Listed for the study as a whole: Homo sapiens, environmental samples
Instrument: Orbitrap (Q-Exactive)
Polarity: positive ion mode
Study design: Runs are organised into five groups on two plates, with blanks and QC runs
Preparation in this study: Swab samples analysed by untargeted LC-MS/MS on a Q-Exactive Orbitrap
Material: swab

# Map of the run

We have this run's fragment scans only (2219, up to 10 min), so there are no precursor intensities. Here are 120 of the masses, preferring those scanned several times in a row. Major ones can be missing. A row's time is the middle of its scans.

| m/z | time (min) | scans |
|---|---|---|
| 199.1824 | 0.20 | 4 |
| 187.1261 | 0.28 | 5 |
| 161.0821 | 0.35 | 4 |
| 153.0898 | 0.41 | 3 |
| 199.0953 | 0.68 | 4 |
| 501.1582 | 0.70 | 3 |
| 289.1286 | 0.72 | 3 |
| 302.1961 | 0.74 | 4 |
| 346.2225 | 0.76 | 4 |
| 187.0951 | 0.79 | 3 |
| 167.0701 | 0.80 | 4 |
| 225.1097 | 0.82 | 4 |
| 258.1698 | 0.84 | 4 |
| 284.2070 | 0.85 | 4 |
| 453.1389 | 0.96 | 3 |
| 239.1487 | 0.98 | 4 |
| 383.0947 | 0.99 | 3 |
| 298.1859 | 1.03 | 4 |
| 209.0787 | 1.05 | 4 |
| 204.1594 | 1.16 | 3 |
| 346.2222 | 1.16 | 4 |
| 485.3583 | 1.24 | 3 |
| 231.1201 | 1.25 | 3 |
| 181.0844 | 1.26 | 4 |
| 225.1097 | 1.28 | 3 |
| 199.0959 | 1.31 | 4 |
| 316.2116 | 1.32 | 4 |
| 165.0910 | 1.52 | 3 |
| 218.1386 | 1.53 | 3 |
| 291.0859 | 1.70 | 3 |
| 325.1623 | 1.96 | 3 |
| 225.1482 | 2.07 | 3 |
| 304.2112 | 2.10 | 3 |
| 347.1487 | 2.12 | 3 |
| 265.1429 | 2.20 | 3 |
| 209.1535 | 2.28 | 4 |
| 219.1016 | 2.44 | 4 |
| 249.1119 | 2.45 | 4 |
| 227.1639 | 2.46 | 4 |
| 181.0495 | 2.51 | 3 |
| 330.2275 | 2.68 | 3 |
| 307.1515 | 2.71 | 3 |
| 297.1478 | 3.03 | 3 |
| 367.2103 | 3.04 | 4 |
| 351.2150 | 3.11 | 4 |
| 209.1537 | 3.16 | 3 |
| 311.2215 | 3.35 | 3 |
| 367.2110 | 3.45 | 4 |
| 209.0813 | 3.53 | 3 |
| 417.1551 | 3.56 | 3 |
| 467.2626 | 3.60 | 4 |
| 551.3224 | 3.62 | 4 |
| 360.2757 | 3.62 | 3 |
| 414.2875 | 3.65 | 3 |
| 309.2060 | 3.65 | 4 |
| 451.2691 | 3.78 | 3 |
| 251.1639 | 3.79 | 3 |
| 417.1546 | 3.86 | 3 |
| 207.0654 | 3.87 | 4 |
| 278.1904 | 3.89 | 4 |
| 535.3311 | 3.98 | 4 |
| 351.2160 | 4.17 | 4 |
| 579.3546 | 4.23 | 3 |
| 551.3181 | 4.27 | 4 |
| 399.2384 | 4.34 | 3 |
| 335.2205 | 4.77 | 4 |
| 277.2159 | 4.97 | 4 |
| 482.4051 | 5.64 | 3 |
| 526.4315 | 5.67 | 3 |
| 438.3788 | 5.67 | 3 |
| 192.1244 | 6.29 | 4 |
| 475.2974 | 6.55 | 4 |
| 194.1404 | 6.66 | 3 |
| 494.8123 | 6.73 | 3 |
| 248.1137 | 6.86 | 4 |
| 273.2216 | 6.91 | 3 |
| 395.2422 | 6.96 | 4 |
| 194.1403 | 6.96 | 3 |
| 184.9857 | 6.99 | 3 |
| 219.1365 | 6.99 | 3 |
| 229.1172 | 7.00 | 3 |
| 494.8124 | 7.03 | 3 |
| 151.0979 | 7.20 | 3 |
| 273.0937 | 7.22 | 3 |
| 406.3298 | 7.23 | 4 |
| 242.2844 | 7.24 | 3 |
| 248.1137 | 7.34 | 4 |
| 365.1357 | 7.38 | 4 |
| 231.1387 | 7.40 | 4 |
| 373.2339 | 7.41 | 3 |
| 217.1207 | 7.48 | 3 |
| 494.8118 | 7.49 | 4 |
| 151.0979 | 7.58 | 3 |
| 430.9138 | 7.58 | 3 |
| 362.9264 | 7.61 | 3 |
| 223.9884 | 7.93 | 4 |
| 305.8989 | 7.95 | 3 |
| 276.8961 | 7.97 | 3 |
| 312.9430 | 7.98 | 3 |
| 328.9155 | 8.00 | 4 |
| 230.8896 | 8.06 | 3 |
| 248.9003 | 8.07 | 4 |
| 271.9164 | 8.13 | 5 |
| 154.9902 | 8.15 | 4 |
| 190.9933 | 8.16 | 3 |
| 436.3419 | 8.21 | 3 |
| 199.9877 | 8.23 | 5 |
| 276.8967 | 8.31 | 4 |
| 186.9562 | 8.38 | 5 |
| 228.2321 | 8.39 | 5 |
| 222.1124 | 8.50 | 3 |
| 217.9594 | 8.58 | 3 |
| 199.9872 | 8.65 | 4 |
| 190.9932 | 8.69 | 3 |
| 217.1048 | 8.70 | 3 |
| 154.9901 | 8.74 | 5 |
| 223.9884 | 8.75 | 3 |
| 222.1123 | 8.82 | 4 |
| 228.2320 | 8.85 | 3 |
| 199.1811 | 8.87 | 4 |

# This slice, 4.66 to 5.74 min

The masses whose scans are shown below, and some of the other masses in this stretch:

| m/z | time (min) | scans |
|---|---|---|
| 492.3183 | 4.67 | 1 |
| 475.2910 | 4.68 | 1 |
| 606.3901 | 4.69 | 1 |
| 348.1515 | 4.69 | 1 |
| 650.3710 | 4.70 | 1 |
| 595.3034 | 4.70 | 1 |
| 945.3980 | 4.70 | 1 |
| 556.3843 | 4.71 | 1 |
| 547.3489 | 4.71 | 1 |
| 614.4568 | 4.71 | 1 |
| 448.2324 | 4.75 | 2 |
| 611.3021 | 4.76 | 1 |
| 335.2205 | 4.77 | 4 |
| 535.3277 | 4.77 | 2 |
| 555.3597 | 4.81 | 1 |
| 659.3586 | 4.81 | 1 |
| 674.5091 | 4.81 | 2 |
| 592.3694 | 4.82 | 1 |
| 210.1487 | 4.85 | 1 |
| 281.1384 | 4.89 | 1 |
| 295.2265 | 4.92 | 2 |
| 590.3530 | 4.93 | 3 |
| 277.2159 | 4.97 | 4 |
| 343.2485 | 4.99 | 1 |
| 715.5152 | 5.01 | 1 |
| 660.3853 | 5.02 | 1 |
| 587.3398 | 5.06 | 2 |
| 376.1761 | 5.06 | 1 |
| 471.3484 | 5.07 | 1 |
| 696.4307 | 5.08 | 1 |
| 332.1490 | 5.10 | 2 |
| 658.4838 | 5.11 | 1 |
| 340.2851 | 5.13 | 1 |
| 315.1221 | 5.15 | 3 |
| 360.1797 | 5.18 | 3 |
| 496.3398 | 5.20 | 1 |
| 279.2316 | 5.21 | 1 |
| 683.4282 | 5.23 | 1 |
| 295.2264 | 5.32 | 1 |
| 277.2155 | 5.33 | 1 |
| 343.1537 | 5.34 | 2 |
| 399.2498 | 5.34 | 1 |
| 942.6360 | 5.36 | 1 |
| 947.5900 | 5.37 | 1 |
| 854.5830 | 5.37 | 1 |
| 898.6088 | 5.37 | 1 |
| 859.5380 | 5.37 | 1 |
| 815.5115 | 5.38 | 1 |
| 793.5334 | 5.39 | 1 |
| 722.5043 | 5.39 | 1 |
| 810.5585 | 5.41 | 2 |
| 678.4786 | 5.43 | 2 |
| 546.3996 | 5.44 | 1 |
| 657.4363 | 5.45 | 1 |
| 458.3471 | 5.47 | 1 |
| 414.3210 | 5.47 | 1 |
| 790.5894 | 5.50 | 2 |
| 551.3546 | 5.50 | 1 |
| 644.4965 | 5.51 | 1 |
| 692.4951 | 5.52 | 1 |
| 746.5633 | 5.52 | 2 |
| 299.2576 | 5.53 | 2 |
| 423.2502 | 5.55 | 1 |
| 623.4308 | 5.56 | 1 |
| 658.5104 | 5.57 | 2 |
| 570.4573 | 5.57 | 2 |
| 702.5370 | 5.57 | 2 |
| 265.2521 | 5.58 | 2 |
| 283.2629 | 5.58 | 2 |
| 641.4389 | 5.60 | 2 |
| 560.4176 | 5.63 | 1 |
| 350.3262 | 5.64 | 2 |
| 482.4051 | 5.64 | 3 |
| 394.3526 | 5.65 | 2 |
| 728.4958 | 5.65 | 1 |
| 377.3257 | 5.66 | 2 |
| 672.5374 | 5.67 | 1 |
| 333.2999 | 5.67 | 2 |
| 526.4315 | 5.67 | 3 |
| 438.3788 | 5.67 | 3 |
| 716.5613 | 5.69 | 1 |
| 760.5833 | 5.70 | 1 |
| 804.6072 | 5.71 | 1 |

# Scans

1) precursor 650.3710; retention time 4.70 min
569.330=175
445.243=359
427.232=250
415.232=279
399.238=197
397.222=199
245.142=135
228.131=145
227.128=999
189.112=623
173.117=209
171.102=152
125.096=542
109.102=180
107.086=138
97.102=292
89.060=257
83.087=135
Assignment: Tentative composition C31H56NO13+.
Annotated peaks:
- 89.060 C4H9O2+
- 97.102 C7H13+
- 107.086 C8H11+
- 109.102 C8H13+
- 171.102 C9H15O3+
- 173.117 C9H17O3+
- 189.112 C9H17O4+
- 227.128 C12H19O4+
- 245.142 C15H19NO2+•
- 397.222 C21H33O7+
- 399.238 C21H35O7+
- 415.232 C21H35O8+
- 427.232 C22H35O8+
- 445.243 C22H37O9+

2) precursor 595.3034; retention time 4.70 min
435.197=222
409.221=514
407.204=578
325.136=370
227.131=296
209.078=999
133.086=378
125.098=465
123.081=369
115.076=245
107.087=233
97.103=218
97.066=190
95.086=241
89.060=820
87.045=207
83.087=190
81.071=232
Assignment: Small ions: 133.086 C6H13O3+, 115.076 C6H11O2+, 95.086 C7H11+, 89.060 C4H9O2+. Commonly read as 133.086 (polyethylene glycol unit), 89.060 (polyethylene glycol unit), though other structures fit.

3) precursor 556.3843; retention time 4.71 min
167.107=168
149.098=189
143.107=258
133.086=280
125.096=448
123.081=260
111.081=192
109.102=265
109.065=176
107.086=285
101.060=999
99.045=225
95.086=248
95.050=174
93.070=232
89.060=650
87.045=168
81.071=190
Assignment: Ion C30H54NO8+, likely [M+NH4]+ of C30H50O8; structure open. Another ion of the same compound would help confirm this.
Annotated peaks:
- 87.045 C4H7O2+
- 93.070 C7H9+
- 95.050 C6H7O+
- 95.086 C7H11+
- 99.045 C5H7O2+
- 101.060 C5H9O2+
- 107.086 C8H11+
- 109.065 C7H9O+
- 109.102 C8H13+
- 111.081 C7H11O+
- 143.107 C8H15O2+
- 167.107 C10H15O2+

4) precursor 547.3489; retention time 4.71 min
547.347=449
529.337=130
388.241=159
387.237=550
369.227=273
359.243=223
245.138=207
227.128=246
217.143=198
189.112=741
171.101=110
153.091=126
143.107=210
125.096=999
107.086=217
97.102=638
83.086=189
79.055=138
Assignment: Ion C28H51O10+, likely [M+H]+ of C28H50O10; structure open.
Annotated peaks:
- 79.055 C6H7+
- 83.086 C6H11+
- 97.102 C7H13+
- 107.086 C8H11+
- 143.107 C8H15O2+
- 153.091 C9H13O2+
- 171.101 C9H15O3+
- 189.112 C9H17O4+
- 217.143 C11H21O4+
- 227.128 C12H19O4+
- 245.138 C12H21O5+
- 359.243 C19H35O6+
- 369.227 C20H33O6+
- 387.237 C20H35O7+
- 529.337 C28H49O9+
- 547.347 C28H51O10+ (precursor)

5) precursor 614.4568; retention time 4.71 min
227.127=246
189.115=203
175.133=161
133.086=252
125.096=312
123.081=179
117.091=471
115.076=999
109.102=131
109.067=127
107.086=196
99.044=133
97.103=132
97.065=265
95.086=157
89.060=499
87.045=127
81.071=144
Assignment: Small ions: 133.086 C6H13O3+, 117.091 C6H13O2+, 115.076 C6H11O2+, 109.102 C8H13+, 107.086 C8H11+, 99.044 C5H7O2+, 97.065 C6H9O+, 95.086 C7H11+, 89.060 C4H9O2+, 87.045 C4H7O2+, 81.071 C6H9+. Commonly read as 133.086 (polyethylene glycol unit), 89.060 (polyethylene glycol unit), though other structures fit.

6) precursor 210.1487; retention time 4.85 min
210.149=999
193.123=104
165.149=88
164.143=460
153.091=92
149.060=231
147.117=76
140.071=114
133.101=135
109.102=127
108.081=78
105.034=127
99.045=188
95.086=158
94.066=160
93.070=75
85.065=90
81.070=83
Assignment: Ion formula C12H20NO2+; adduct and structure open.
Annotated peaks:
- 81.070 C6H9+
- 85.065 C5H9O+
- 93.070 C7H9+
- 94.066 C6H8N+
- 95.086 C7H11+
- 99.045 C5H7O2+
- 105.034 C7H5O+
- 108.081 C7H10N+
- 109.102 C8H13+
- 133.101 C10H13+
- 140.071 C7H10NO2+
- 147.117 C11H15+
- 153.091 C9H13O2+
- 164.143 C11H18N+
- 193.123 C12H17O2+
- 210.149 C12H20NO2+ (precursor)

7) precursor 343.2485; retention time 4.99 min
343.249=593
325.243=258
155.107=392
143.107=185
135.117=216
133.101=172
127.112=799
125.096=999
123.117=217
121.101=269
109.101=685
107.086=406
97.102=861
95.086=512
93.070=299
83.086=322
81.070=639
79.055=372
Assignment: Ion formula C19H35O5+; adduct and structure open.
Annotated peaks:
- 79.055 C6H7+
- 81.070 C6H9+
- 83.086 C6H11+
- 93.070 C7H9+
- 95.086 C7H11+
- 97.102 C7H13+
- 107.086 C8H11+
- 109.101 C8H13+
- 121.101 C9H13+
- 123.117 C9H15+
- 127.112 C8H15O+
- 133.101 C10H13+
- 135.117 C10H15+
- 143.107 C8H15O2+
- 155.107 C9H15O2+
- 343.249 C19H35O5+ (precursor)

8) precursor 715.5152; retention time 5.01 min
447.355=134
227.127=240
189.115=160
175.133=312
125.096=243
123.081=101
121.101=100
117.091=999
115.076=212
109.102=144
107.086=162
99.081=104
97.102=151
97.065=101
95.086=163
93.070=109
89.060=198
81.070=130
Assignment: Small ions: 121.101 C9H13+, 117.091 C6H13O2+, 115.076 C6H11O2+, 109.102 C8H13+, 107.086 C8H11+, 99.081 C6H11O+, 97.102 C7H13+, 97.065 C6H9O+, 95.086 C7H11+, 93.070 C7H9+, 89.060 C4H9O2+, 81.070 C6H9+. Commonly read as 89.060 (polyethylene glycol unit), though other structures fit.

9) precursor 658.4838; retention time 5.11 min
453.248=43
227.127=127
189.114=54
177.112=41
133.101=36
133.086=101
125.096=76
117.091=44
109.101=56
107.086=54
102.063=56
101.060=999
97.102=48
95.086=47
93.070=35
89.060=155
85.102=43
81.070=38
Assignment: Small ions: 133.086 C6H13O3+, 109.101 C8H13+, 107.086 C8H11+, 101.060 C5H9O2+, 89.060 C4H9O2+. Commonly read as 89.060 (polyethylene glycol unit), though other structures fit.

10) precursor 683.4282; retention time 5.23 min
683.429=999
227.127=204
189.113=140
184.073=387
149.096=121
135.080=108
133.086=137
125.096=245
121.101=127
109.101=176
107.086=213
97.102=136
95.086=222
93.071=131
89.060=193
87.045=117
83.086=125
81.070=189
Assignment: Small ions: 149.096 C10H13O+, 133.086 C6H13O3+, 121.101 C9H13+, 109.101 C8H13+, 107.086 C8H11+, 97.102 C7H13+, 95.086 C7H11+, 93.071 C7H9+, 89.060 C4H9O2+, 87.045 C4H7O2+, 83.086 C6H11+, 81.070 C6H9+. Commonly read as 133.086 (polyethylene glycol unit), 89.060 (polyethylene glycol unit), though other structures fit.

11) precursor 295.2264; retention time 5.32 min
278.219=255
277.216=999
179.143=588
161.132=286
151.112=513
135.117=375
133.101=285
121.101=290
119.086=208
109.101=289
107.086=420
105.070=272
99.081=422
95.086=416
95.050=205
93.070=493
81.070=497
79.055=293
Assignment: A weak lead: FA 18:3;O, C18H30O3, [M+H]+.
Annotated peaks:
- 79.055 C6H7+
- 81.070 C6H9+
- 93.070 C7H9+
- 95.050 C6H7O+
- 95.086 C7H11+
- 99.081 C6H11O+
- 105.070 C8H9+
- 107.086 C8H11+
- 109.101 C8H13+
- 119.086 C9H11+
- 121.101 C9H13+
- 133.101 C10H13+
- 135.117 C10H15+
- 151.112 C10H15O+
- 161.132 C12H17+
- 179.143 C12H19O+
- 277.216 C18H29O2+

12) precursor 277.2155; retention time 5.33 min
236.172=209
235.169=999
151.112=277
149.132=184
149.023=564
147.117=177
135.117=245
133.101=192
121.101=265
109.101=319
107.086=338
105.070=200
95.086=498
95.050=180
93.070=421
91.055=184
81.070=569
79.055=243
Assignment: Elutes with scan 11, and the two masses fit one molecule, C18H30O3, as [M+H]+ there and [M+H-H2O]+ here. From this scan alone: Losses from the precursor: C3H6 to 235.169. Small ions: 151.112 C10H15O+, 149.132 C11H17+, 147.117 C11H15+, 135.117 C10H15+, 133.101 C10H13+, 121.101 C9H13+, 109.101 C8H13+, 107.086 C8H11+, 105.070 C8H9+, 95.086 C7H11+, 95.050 C6H7O+, 93.070 C7H9+, 91.055 C7H7+, 81.070 C6H9+, 79.055 C6H7+. Commonly read as 91.055 (benzyl or tropylium), though other structures fit.

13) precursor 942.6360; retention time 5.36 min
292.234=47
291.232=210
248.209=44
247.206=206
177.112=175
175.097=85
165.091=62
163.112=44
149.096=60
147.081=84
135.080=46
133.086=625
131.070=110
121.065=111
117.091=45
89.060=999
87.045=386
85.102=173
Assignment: [M+NH4]+ of C47H88O17; a weak lead is CCCCCCCCCc1ccc(OCCOCCOCCOCCOCCOCCOCCOCCOCCOCCOCCOCCOCCOCCOCCOCCO)cc1 or something close to it.
Annotated peaks:
- 85.102 C6H13+
- 87.045 C4H7O2+
- 89.060 C4H9O2+
- 117.091 C6H13O2+
- 121.065 C8H9O+
- 131.070 C6H11O3+
- 133.086 C6H13O3+
- 147.081 C10H11O+
- 149.096 C10H13O+
- 163.112 C11H15O+
- 165.091 C10H13O2+
- 175.097 C8H15O4+
- 177.112 C8H17O4+
- 247.206 C17H27O+
- 291.232 C19H31O2+
Structure candidates for C47H88O17 [M+NH4]+, most likely first:
- CCCCCCCCCc1ccc(OCCOCCOCCOCCOCCOCCOCCOCCOCCOCCOCCOCCOCCOCCOCCOCCO)cc1, p=37%
- CCCCCCC(C)(C)c1ccc(OCCOCCOCCOCCOCCOCCOCCOCCOCCOCCOCCOCCOCCOCCOCCOCCO)cc1, p=7%
- CCCCCC(C)(CC)c1ccc(OCCOCCOCCOCCOCCOCCOCCOCCOCCOCCOCCOCCOCCOCCOCCOCCO)cc1, p=6%
- CCCC(C)(CC(C)C)c1ccc(OCCOCCOCCOCCOCCOCCOCCOCCOCCOCCOCCOCCOCCOCCOCCOCCO)cc1, p=6%
- something else, p=44%

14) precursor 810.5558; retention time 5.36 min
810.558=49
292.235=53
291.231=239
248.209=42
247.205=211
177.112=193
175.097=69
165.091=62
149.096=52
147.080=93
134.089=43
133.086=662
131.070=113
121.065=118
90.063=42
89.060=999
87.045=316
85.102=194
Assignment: [M+NH4]+ of C41H76O14; a weak lead is CCCCCCCCCc1ccc(OCCOCCOCCOCCOCCOCCOCCOCCOCCOCCOCCOCCOCCO)cc1 or something close to it.
Annotated peaks:
- 85.102 C6H13+
- 87.045 C4H7O2+
- 89.060 C4H9O2+
- 121.065 C8H9O+
- 131.070 C6H11O3+
- 133.086 C6H13O3+
- 147.080 C10H11O+
- 149.096 C10H13O+
- 165.091 C10H13O2+
- 175.097 C8H15O4+
- 177.112 C8H17O4+
- 247.205 C17H27O+
- 291.231 C19H31O2+
- 810.558 C41H80NO14+ (precursor)
Structure candidates for C41H76O14 [M+NH4]+, most likely first:
- CCCCCCCCCc1ccc(OCCOCCOCCOCCOCCOCCOCCOCCOCCOCCOCCOCCOCCO)cc1, p=23%
- CCCCCCC(C)(C)c1ccc(OCCOCCOCCOCCOCCOCCOCCOCCOCCOCCOCCOCCOCCO)cc1, p=5%
- CCC(C)CCC(CC)c1ccc(OCCOCCOCCOCCOCCOCCOCCOCCOCCOCCOCCOCCOCCO)cc1, p=5%
- CCCCCC(C)(CC)c1ccc(OCCOCCOCCOCCOCCOCCOCCOCCOCCOCCOCCOCCOCCO)cc1, p=3%
- something else, p=64%

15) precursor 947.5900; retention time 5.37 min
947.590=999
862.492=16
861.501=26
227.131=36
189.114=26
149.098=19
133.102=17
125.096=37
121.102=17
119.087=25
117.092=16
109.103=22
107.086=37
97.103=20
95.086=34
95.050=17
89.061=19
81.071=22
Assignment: Comes out with scan 13, and the two masses fit one molecule, C47H88O17, as [M+NH4]+ there and [M+Na]+ here. The ion is then C47H88NaO17+.

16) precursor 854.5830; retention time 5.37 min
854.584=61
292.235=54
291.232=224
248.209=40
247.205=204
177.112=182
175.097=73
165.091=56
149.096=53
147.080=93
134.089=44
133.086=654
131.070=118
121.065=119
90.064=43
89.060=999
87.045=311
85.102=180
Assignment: [M+NH4]+ of C43H80O15; a weak lead is CCCCCCCCCc1ccc(OCCOCCOCCOCCOCCOCCOCCOCCOCCOCCOCCOCCOCCOCCO)cc1 or something close to it.
Annotated peaks:
- 85.102 C6H13+
- 87.045 C4H7O2+
- 89.060 C4H9O2+
- 121.065 C8H9O+
- 131.070 C6H11O3+
- 133.086 C6H13O3+
- 147.080 C10H11O+
- 149.096 C10H13O+
- 165.091 C10H13O2+
- 175.097 C8H15O4+
- 177.112 C8H17O4+
- 247.205 C17H27O+
- 291.232 C19H31O2+
- 854.584 C43H84NO15+ (precursor)
Structure candidates for C43H80O15 [M+NH4]+, most likely first:
- CCCCCCCCCc1ccc(OCCOCCOCCOCCOCCOCCOCCOCCOCCOCCOCCOCCOCCOCCO)cc1, p=33%
- CCC(C)CCC(CC)c1ccc(OCCOCCOCCOCCOCCOCCOCCOCCOCCOCCOCCOCCOCCOCCO)cc1, p=6%
- CCCCCCC(C)(C)c1ccc(OCCOCCOCCOCCOCCOCCOCCOCCOCCOCCOCCOCCOCCOCCO)cc1, p=4%
- something else, p=57%

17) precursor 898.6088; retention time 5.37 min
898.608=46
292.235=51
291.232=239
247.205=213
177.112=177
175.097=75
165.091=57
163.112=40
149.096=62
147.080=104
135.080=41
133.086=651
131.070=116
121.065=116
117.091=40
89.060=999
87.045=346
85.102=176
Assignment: [M+NH4]+ of C45H84O16; a weak lead is CCCCCCCCCc1ccc(OCCOCCOCCOCCOCCOCCOCCOCCOCCOCCOCCOCCOCCOCCOCCO)cc1 or something close to it.
Annotated peaks:
- 85.102 C6H13+
- 87.045 C4H7O2+
- 89.060 C4H9O2+
- 117.091 C6H13O2+
- 121.065 C8H9O+
- 131.070 C6H11O3+
- 133.086 C6H13O3+
- 147.080 C10H11O+
- 149.096 C10H13O+
- 163.112 C11H15O+
- 165.091 C10H13O2+
- 175.097 C8H15O4+
- 177.112 C8H17O4+
- 247.205 C17H27O+
- 291.232 C19H31O2+
- 898.608 C45H88NO16+ (precursor)
Structure candidates for C45H84O16 [M+NH4]+, most likely first:
- CCCCCCCCCc1ccc(OCCOCCOCCOCCOCCOCCOCCOCCOCCOCCOCCOCCOCCOCCOCCO)cc1, p=39%
- CCC(C)CCC(CC)c1ccc(OCCOCCOCCOCCOCCOCCOCCOCCOCCOCCOCCOCCOCCOCCOCCO)cc1, p=4%
- something else, p=57%

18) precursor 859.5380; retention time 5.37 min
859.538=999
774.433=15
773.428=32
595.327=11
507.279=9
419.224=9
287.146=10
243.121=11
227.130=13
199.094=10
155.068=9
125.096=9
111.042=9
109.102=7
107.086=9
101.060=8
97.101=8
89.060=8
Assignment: Elutes with scan 16, and the two masses fit one molecule, C43H80O15, as [M+NH4]+ there and [M+Na]+ here. [M+Na]+ of C43H80O15; a weak lead is CCCCCCCCCc1ccc(OCCOCCOCCOCCOCCOCCOCCOCCOCCOCCOCCOCCOCCOCCO)cc1 or something close to it. Another ion of the same compound would help confirm this.
Annotated peaks:
- 89.060 C4H9O2+
- 97.101 C7H13+
- 101.060 C5H9O2+
- 107.086 C8H11+
- 109.102 C8H13+
- 111.042 C4H8NaO2+
- 155.068 C6H12NaO3+
- 199.094 C8H16NaO4+
- 243.121 C10H20NaO5+
- 419.224 C18H36NaO9+
- 773.428 C37H66NaO15+
- 859.538 C43H80NaO15+ (precursor)

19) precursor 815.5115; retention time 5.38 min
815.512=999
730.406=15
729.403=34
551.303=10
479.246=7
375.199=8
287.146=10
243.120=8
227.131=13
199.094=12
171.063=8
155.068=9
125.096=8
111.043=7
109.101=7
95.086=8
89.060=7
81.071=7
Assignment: Comes out with scan 14, and the two masses fit one molecule, C41H76O14, as [M+NH4]+ there and [M+Na]+ here. [M+Na]+ of C41H76O14; a weak lead is CCCCCCCCCc1ccc(OCCOCCOCCOCCOCCOCCOCCOCCOCCOCCOCCOCCOCCO)cc1 or something close to it. Another ion of the same compound would help confirm this.
Annotated peaks:
- 81.071 C6H9+
- 89.060 C4H9O2+
- 95.086 C7H11+
- 109.101 C8H13+
- 155.068 C6H12NaO3+
- 171.063 C6H12NaO4+
- 199.094 C8H16NaO4+
- 243.120 C10H20NaO5+
- 287.146 C12H24NaO6+
- 375.199 C16H32NaO8+
- 479.246 C20H40NaO11+
- 729.403 C35H62NaO14+
- 815.512 C41H76NaO14+ (precursor)

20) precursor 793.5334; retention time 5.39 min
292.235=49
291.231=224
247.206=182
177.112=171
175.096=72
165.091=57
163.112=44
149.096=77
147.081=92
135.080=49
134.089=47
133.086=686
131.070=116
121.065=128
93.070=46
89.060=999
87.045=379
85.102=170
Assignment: Appears at about the same time as scan 14, and together they fit one molecule, C41H76O14, as [M+NH4]+ there and [M+H]+ here. [M+H]+ of C41H76O14; a weak lead is CCCCCCCCCc1ccc(OCCOCCOCCOCCOCCOCCOCCOCCOCCOCCOCCOCCOCCO)cc1 or something close to it.
Annotated peaks:
- 85.102 C6H13+
- 87.045 C4H7O2+
- 89.060 C4H9O2+
- 93.070 C7H9+
- 121.065 C8H9O+
- 131.070 C6H11O3+
- 133.086 C6H13O3+
- 147.081 C10H11O+
- 149.096 C10H13O+
- 163.112 C11H15O+
- 165.091 C10H13O2+
- 175.096 C8H15O4+
- 177.112 C8H17O4+
- 247.206 C17H27O+
- 291.231 C19H31O2+
Structure candidates for C41H76O14 [M+H]+, most likely first:
- CCCCCCCCCc1ccc(OCCOCCOCCOCCOCCOCCOCCOCCOCCOCCOCCOCCOCCO)cc1, p=31%
- CCC(C)CCC(CC)c1ccc(OCCOCCOCCOCCOCCOCCOCCOCCOCCOCCOCCOCCOCCO)cc1, p=5%
- CCCCCCC(C)(C)c1ccc(OCCOCCOCCOCCOCCOCCOCCOCCOCCOCCOCCOCCOCCO)cc1, p=3%
- something else, p=61%

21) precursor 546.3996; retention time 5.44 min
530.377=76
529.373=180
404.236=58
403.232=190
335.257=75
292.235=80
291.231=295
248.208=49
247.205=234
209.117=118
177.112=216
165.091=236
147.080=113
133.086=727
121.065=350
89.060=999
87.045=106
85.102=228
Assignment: [M+NH4]+ of C29H52O8; a weak lead is CCCCCCCCCc1ccc(OCCOCCOCCOCCOCCOCCOCCO)cc1 or something close to it.
Annotated peaks:
- 85.102 C6H13+
- 87.045 C4H7O2+
- 121.065 C8H9O+
- 147.080 C10H11O+
- 165.091 C10H13O2+
- 209.117 C12H17O3+
- 247.205 C17H27O+
- 291.231 C19H31O2+
- 403.232 C20H35O8+
- 529.373 C29H53O8+
Structure candidates for C29H52O8 [M+NH4]+, most likely first:
- CCCCCCCCCc1ccc(OCCOCCOCCOCCOCCOCCOCCO)cc1, p=22%
- CCCCCCC(C)(C)c1ccc(OCCOCCOCCOCCOCCOCCOCCO)cc1, p=18%
- something else, p=60%

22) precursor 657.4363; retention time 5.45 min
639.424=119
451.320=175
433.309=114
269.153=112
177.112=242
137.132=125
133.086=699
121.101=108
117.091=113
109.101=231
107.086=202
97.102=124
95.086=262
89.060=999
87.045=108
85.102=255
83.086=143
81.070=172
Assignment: Ion C39H61O8+; neutral C39H60O8, RDBE 10; structure open.
Annotated peaks:
- 81.070 C6H9+
- 83.086 C6H11+
- 85.102 C6H13+
- 87.045 C4H7O2+
- 95.086 C7H11+
- 97.102 C7H13+
- 107.086 C8H11+
- 109.101 C8H13+
- 117.091 C6H13O2+
- 121.101 C9H13+
- 137.132 C10H17+
- 269.153 C18H21O2+
- 451.320 C30H43O3+

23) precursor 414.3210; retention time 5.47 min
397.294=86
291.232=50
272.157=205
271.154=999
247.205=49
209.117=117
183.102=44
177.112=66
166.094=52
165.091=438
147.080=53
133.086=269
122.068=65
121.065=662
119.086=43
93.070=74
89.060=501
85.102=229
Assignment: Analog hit: MG 18:3 | [M+NH4]+ | delta +44.0262 | +C2H4O. Formula C23H40O5, [M+NH4]+. The formula is firmer than the structure.
Annotated peaks:
- 85.102 C6H13+
- 93.070 C7H9+
- 121.065 C8H9O+
- 147.080 C10H11O+
- 165.091 C10H13O2+
- 183.102 C10H15O3+
- 209.117 C12H17O3+
- 271.154 C14H23O5+

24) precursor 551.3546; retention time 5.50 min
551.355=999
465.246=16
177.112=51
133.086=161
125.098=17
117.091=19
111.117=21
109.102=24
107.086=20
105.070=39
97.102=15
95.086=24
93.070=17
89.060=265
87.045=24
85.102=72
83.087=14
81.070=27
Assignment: Comes out with scan 21, and the two masses fit one molecule, C29H52O8, as [M+NH4]+ there and [M+Na]+ here. The ion is then C29H52NaO8+.
Annotated peaks:
- 81.070 C6H9+
- 85.102 C6H13+
- 93.070 C7H9+
- 95.086 C7H11+
- 97.102 C7H13+
- 105.070 C8H9+
- 107.086 C8H11+
- 109.102 C8H13+
- 111.117 C8H15+
- 117.091 C6H13O2+
- 465.246 C23H38NaO8+
- 551.355 C29H52NaO8+ (precursor)
Structure candidates for C29H52O8 [M+Na]+, most likely first:
- CCCCCCC(C)(C)c1ccc(OCCOCCOCCOCCOCCOCCOCCO)cc1, p=36%
- CCCCCCCCCc1ccc(OCCOCCOCCOCCOCCOCCOCCO)cc1, p=5%
- something else, p=59%

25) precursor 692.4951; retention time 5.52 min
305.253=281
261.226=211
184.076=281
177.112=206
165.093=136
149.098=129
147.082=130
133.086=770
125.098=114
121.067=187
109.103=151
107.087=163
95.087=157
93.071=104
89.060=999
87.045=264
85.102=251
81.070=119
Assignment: Small ions: 133.086 C6H13O3+, 89.060 C4H9O2+, 87.045 C4H7O2+, 85.102 C6H13+, 81.070 C6H9+. Commonly read as 133.086 (polyethylene glycol unit), 89.060 (polyethylene glycol unit), though other structures fit.

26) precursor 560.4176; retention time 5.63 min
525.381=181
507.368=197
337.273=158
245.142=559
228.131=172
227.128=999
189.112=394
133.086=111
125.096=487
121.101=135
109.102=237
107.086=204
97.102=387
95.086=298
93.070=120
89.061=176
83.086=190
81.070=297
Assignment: Ion formula C30H58NO8+; adduct and structure open.
Annotated peaks:
- 81.070 C6H9+
- 83.086 C6H11+
- 93.070 C7H9+
- 95.086 C7H11+
- 97.102 C7H13+
- 107.086 C8H11+
- 109.102 C8H13+
- 121.101 C9H13+
- 189.112 C9H17O4+
- 227.128 C12H19O4+
- 245.142 C15H19NO2+•
- 337.273 C21H37O3+
- 507.368 C30H51O6+
- 525.381 C30H53O7+

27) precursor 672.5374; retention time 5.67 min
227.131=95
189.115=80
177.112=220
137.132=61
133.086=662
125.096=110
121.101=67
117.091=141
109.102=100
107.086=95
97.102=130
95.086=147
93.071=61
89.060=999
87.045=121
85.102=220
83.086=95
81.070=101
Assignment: Tentative composition C38H74NO8+. The call may need more than this one scan.
Annotated peaks:
- 81.070 C6H9+
- 83.086 C6H11+
- 85.102 C6H13+
- 87.045 C4H7O2+
- 95.086 C7H11+
- 97.102 C7H13+
- 107.086 C8H11+
- 109.102 C8H13+
- 117.091 C6H13O2+
- 121.101 C9H13+
- 137.132 C10H17+
Structure candidates for C38H70O8 [M+NH4]+, most likely first:
- CCCCCCCCCCCCCCCCCCc1ccc(OCCOCCOCCOCCOCCOCCOCCO)cc1, p=12%
- something else, p=88%

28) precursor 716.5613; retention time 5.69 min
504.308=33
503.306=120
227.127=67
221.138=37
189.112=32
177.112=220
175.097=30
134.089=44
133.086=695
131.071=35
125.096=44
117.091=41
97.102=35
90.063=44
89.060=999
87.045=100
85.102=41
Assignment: Small ions: 133.086 C6H13O3+, 89.060 C4H9O2+, 87.045 C4H7O2+. Commonly read as 133.086 (polyethylene glycol unit), 89.060 (polyethylene glycol unit), though other structures fit.

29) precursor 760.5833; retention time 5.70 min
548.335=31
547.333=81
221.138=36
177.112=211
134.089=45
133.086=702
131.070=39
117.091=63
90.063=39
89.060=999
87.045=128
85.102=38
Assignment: Small ions: 133.086 C6H13O3+, 117.091 C6H13O2+, 89.060 C4H9O2+, 87.045 C4H7O2+. Commonly read as 133.086 (polyethylene glycol unit), 89.060 (polyethylene glycol unit), though other structures fit.

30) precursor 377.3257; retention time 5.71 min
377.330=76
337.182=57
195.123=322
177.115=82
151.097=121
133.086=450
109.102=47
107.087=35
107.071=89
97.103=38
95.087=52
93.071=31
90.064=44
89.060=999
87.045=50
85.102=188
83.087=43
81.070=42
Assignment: [M+H]+ of C21H44O5; a weak lead is 2-[2-[2-(2-tridecoxyethoxy)ethoxy]ethoxy]ethanol, CCCCCCCCCCCCCOCCOCCOCCOCCO or something close to it.
Annotated peaks:
- 81.070 C6H9+
- 85.102 C6H13+
- 107.071 C4H11O3+
- 109.102 C8H13+
- 151.097 C6H15O4+
- 195.123 C8H19O5+
- 377.330 C21H45O5+ (precursor)

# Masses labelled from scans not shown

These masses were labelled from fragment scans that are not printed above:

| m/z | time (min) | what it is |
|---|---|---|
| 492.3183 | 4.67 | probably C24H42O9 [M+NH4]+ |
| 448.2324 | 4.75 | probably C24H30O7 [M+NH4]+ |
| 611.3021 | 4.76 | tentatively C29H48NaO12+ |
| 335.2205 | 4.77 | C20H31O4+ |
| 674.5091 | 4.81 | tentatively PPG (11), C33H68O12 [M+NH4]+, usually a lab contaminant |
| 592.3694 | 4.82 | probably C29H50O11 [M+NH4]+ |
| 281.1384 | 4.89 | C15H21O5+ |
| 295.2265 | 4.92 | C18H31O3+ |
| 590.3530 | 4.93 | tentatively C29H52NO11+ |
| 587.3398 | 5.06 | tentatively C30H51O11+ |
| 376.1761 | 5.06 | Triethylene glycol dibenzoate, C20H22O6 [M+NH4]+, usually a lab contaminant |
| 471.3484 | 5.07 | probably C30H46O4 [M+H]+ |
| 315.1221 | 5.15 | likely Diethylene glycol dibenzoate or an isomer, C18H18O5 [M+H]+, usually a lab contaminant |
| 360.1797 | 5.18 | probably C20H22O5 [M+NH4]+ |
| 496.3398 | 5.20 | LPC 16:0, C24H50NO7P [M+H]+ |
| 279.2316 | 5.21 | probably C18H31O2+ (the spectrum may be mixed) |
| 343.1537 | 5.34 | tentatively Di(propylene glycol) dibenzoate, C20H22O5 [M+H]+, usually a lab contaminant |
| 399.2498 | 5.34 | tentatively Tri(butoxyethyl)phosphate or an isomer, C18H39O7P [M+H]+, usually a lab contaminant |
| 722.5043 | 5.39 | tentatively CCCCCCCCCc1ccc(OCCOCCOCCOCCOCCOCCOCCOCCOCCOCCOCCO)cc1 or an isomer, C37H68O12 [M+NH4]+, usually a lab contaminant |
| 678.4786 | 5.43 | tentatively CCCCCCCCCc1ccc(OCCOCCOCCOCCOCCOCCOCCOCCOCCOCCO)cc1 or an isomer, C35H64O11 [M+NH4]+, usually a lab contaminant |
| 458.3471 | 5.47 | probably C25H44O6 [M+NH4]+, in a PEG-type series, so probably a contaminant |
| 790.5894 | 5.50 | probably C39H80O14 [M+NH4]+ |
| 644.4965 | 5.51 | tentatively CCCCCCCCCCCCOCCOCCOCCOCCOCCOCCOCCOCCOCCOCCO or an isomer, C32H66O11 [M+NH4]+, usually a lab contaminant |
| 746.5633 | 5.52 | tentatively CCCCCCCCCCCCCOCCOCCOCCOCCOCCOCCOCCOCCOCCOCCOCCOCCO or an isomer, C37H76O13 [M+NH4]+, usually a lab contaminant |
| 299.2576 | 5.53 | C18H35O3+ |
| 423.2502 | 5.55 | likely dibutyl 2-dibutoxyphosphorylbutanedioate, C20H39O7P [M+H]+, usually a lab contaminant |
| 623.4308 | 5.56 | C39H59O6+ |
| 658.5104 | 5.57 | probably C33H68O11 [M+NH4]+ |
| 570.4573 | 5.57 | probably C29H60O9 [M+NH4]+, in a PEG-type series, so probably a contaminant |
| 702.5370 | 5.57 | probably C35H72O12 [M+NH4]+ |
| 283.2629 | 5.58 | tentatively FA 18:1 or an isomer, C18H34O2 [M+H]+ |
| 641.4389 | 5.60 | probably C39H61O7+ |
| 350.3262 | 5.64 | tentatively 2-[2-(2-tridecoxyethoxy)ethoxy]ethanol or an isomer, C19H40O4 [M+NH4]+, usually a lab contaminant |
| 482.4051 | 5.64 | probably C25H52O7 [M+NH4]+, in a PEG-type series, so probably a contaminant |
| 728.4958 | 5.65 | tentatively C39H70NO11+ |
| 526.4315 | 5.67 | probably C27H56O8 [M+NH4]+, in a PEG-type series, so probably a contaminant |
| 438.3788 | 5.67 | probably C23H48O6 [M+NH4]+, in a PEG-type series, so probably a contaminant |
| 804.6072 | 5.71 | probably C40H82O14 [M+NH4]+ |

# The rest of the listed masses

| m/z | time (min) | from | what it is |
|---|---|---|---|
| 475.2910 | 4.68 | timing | probably [M+H]+ of the molecule that gives 492.3183 (C24H42O9) |
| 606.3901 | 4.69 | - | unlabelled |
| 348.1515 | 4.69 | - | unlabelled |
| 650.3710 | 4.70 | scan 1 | tentatively C31H56NO13+ |
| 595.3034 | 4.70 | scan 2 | unlabelled |
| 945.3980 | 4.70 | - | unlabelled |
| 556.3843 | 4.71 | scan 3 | probably C30H50O8 [M+NH4]+ |
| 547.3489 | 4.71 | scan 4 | probably C28H50O10 [M+H]+ |
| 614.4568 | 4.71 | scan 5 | unlabelled |
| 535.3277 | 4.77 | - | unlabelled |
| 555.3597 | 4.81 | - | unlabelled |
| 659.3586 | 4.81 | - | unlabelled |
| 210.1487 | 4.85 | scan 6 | C12H20NO2+ |
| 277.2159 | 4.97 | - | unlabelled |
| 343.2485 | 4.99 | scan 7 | C19H35O5+ |
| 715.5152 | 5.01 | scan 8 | unlabelled |
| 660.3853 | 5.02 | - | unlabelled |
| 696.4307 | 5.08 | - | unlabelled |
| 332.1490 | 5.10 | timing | probably [M+NH4]+ of the molecule that gives 315.1221 (likely Diethylene glycol dibenzoate or an isomer), usually a lab contaminant |
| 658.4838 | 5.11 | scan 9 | unlabelled |
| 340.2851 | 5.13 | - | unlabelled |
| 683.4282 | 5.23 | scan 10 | unlabelled |
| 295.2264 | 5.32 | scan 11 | tentatively FA 18:3;O, C18H30O3 [M+H]+ |
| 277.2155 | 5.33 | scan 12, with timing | probably [M+H-H2O]+ of the molecule that gives 295.2264 (tentatively FA 18:3;O) |
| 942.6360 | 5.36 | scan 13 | tentatively CCCCCCCCCc1ccc(OCCOCCOCCOCCOCCOCCOCCOCCOCCOCCOCCOCCOCCOCCOCCOCCO)cc1 or an isomer, C47H88O17 [M+NH4]+, usually a lab contaminant |
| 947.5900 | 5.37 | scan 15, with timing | probably [M+Na]+ of the molecule that gives 942.6360 (C47H88O17), usually a lab contaminant |
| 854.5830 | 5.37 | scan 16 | tentatively CCCCCCCCCc1ccc(OCCOCCOCCOCCOCCOCCOCCOCCOCCOCCOCCOCCOCCOCCO)cc1 or an isomer, C43H80O15 [M+NH4]+, usually a lab contaminant |
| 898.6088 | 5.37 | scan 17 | tentatively CCCCCCCCCc1ccc(OCCOCCOCCOCCOCCOCCOCCOCCOCCOCCOCCOCCOCCOCCOCCO)cc1 or an isomer, C45H84O16 [M+NH4]+, usually a lab contaminant |
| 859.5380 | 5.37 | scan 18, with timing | probably [M+Na]+ of the molecule that gives 854.5830 (C43H80O15), usually a lab contaminant |
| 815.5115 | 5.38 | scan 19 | tentatively CCCCCCCCCc1ccc(OCCOCCOCCOCCOCCOCCOCCOCCOCCOCCOCCOCCOCCO)cc1 or an isomer, C41H76O14 [M+Na]+, usually a lab contaminant |
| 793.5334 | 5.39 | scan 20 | tentatively CCCCCCCCCc1ccc(OCCOCCOCCOCCOCCOCCOCCOCCOCCOCCOCCOCCOCCO)cc1 or an isomer, C41H76O14 [M+H]+, usually a lab contaminant |
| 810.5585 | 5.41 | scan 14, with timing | probably [M+NH4]+ of the molecule that gives 793.5334 (C41H76O14), usually a lab contaminant |
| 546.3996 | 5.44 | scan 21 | tentatively CCCCCCCCCc1ccc(OCCOCCOCCOCCOCCOCCOCCO)cc1 or an isomer, C29H52O8 [M+NH4]+, usually a lab contaminant |
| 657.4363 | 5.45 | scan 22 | C39H61O8+ |
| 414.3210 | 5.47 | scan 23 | probably C23H40O5 [M+NH4]+, in a PEG-type series, so probably a contaminant |
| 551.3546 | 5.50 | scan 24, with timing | probably [M+Na]+ of the molecule that gives 546.3996 (tentatively CCCCCCCCCc1ccc(OCCOCCOCCOCCOCCOCCOCCO)cc1 or an isomer), usually a lab contaminant |
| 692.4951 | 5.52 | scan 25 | unlabelled |
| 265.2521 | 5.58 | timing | probably [M+H-H2O]+ of the molecule that gives 283.2629 (tentatively FA 18:1 or an isomer) |
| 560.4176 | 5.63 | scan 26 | C30H58NO8+ |
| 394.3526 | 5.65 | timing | probably [M+NH4]+ of the molecule that gives 377.3257 (C21H44O5), usually a lab contaminant |
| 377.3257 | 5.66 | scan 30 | tentatively 2-[2-[2-(2-tridecoxyethoxy)ethoxy]ethoxy]ethanol or an isomer, C21H44O5 [M+H]+, usually a lab contaminant |
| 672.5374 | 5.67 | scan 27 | tentatively C38H74NO8+ |
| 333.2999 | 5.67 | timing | probably [M+H]+ of the molecule that gives 350.3262 (tentatively 2-[2-(2-tridecoxyethoxy)ethoxy]ethanol or an isomer), usually a lab contaminant |
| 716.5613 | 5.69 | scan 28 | unlabelled |
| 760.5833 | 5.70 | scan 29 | unlabelled |

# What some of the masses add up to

- At 4.67 min, 2 masses probably come from one molecule, C24H42O9: 492.3183 [M+NH4]+ and 475.2910 [M+H]+.
- At 5.15 min, 2 masses probably come from one molecule, likely Diethylene glycol dibenzoate or an isomer (C18H18O5), usually a lab contaminant: 315.1221 [M+H]+ and 332.1490 [M+NH4]+.
- At 5.32 min, 2 masses probably come from one molecule, tentatively FA 18:3;O (C18H30O3): 295.2264 [M+H]+ and 277.2155 [M+H-H2O]+.
- At 5.36 min, 2 masses probably come from one molecule, tentatively CCCCCCCCCc1ccc(OCCOCCOCCOCCOCCOCCOCCOCCOCCOCCOCCOCCOCCOCCOCCOCCO)cc1 or an isomer (C47H88O17), usually a lab contaminant: 942.6360 [M+NH4]+ and 947.5900 [M+Na]+.
- At 5.37 min, 2 masses probably come from one molecule, tentatively CCCCCCCCCc1ccc(OCCOCCOCCOCCOCCOCCOCCOCCOCCOCCOCCOCCOCCOCCO)cc1 or an isomer (C43H80O15), usually a lab contaminant: 854.5830 [M+NH4]+ and 859.5380 [M+Na]+.
- At 5.39 min, 2 masses probably come from one molecule, tentatively CCCCCCCCCc1ccc(OCCOCCOCCOCCOCCOCCOCCOCCOCCOCCOCCOCCOCCO)cc1 or an isomer (C41H76O14), usually a lab contaminant: 793.5334 [M+H]+ and 810.5585 [M+NH4]+.
- At 5.44 min, 2 masses probably come from one molecule, tentatively CCCCCCCCCc1ccc(OCCOCCOCCOCCOCCOCCOCCO)cc1 or an isomer (C29H52O8), usually a lab contaminant: 546.3996 [M+NH4]+ and 551.3546 [M+Na]+.
- At 5.58 min, 2 masses probably come from one molecule, tentatively FA 18:1 or an isomer (C18H34O2): 283.2629 [M+H]+ and 265.2521 [M+H-H2O]+.
- At 5.64 min, 2 masses probably come from one molecule, tentatively 2-[2-(2-tridecoxyethoxy)ethoxy]ethanol or an isomer (C19H40O4), usually a lab contaminant: 350.3262 [M+NH4]+ and 333.2999 [M+H]+.
- At 5.66 min, 2 masses probably come from one molecule, tentatively 2-[2-[2-(2-tridecoxyethoxy)ethoxy]ethoxy]ethanol or an isomer (C21H44O5), usually a lab contaminant: 377.3257 [M+H]+ and 394.3526 [M+NH4]+.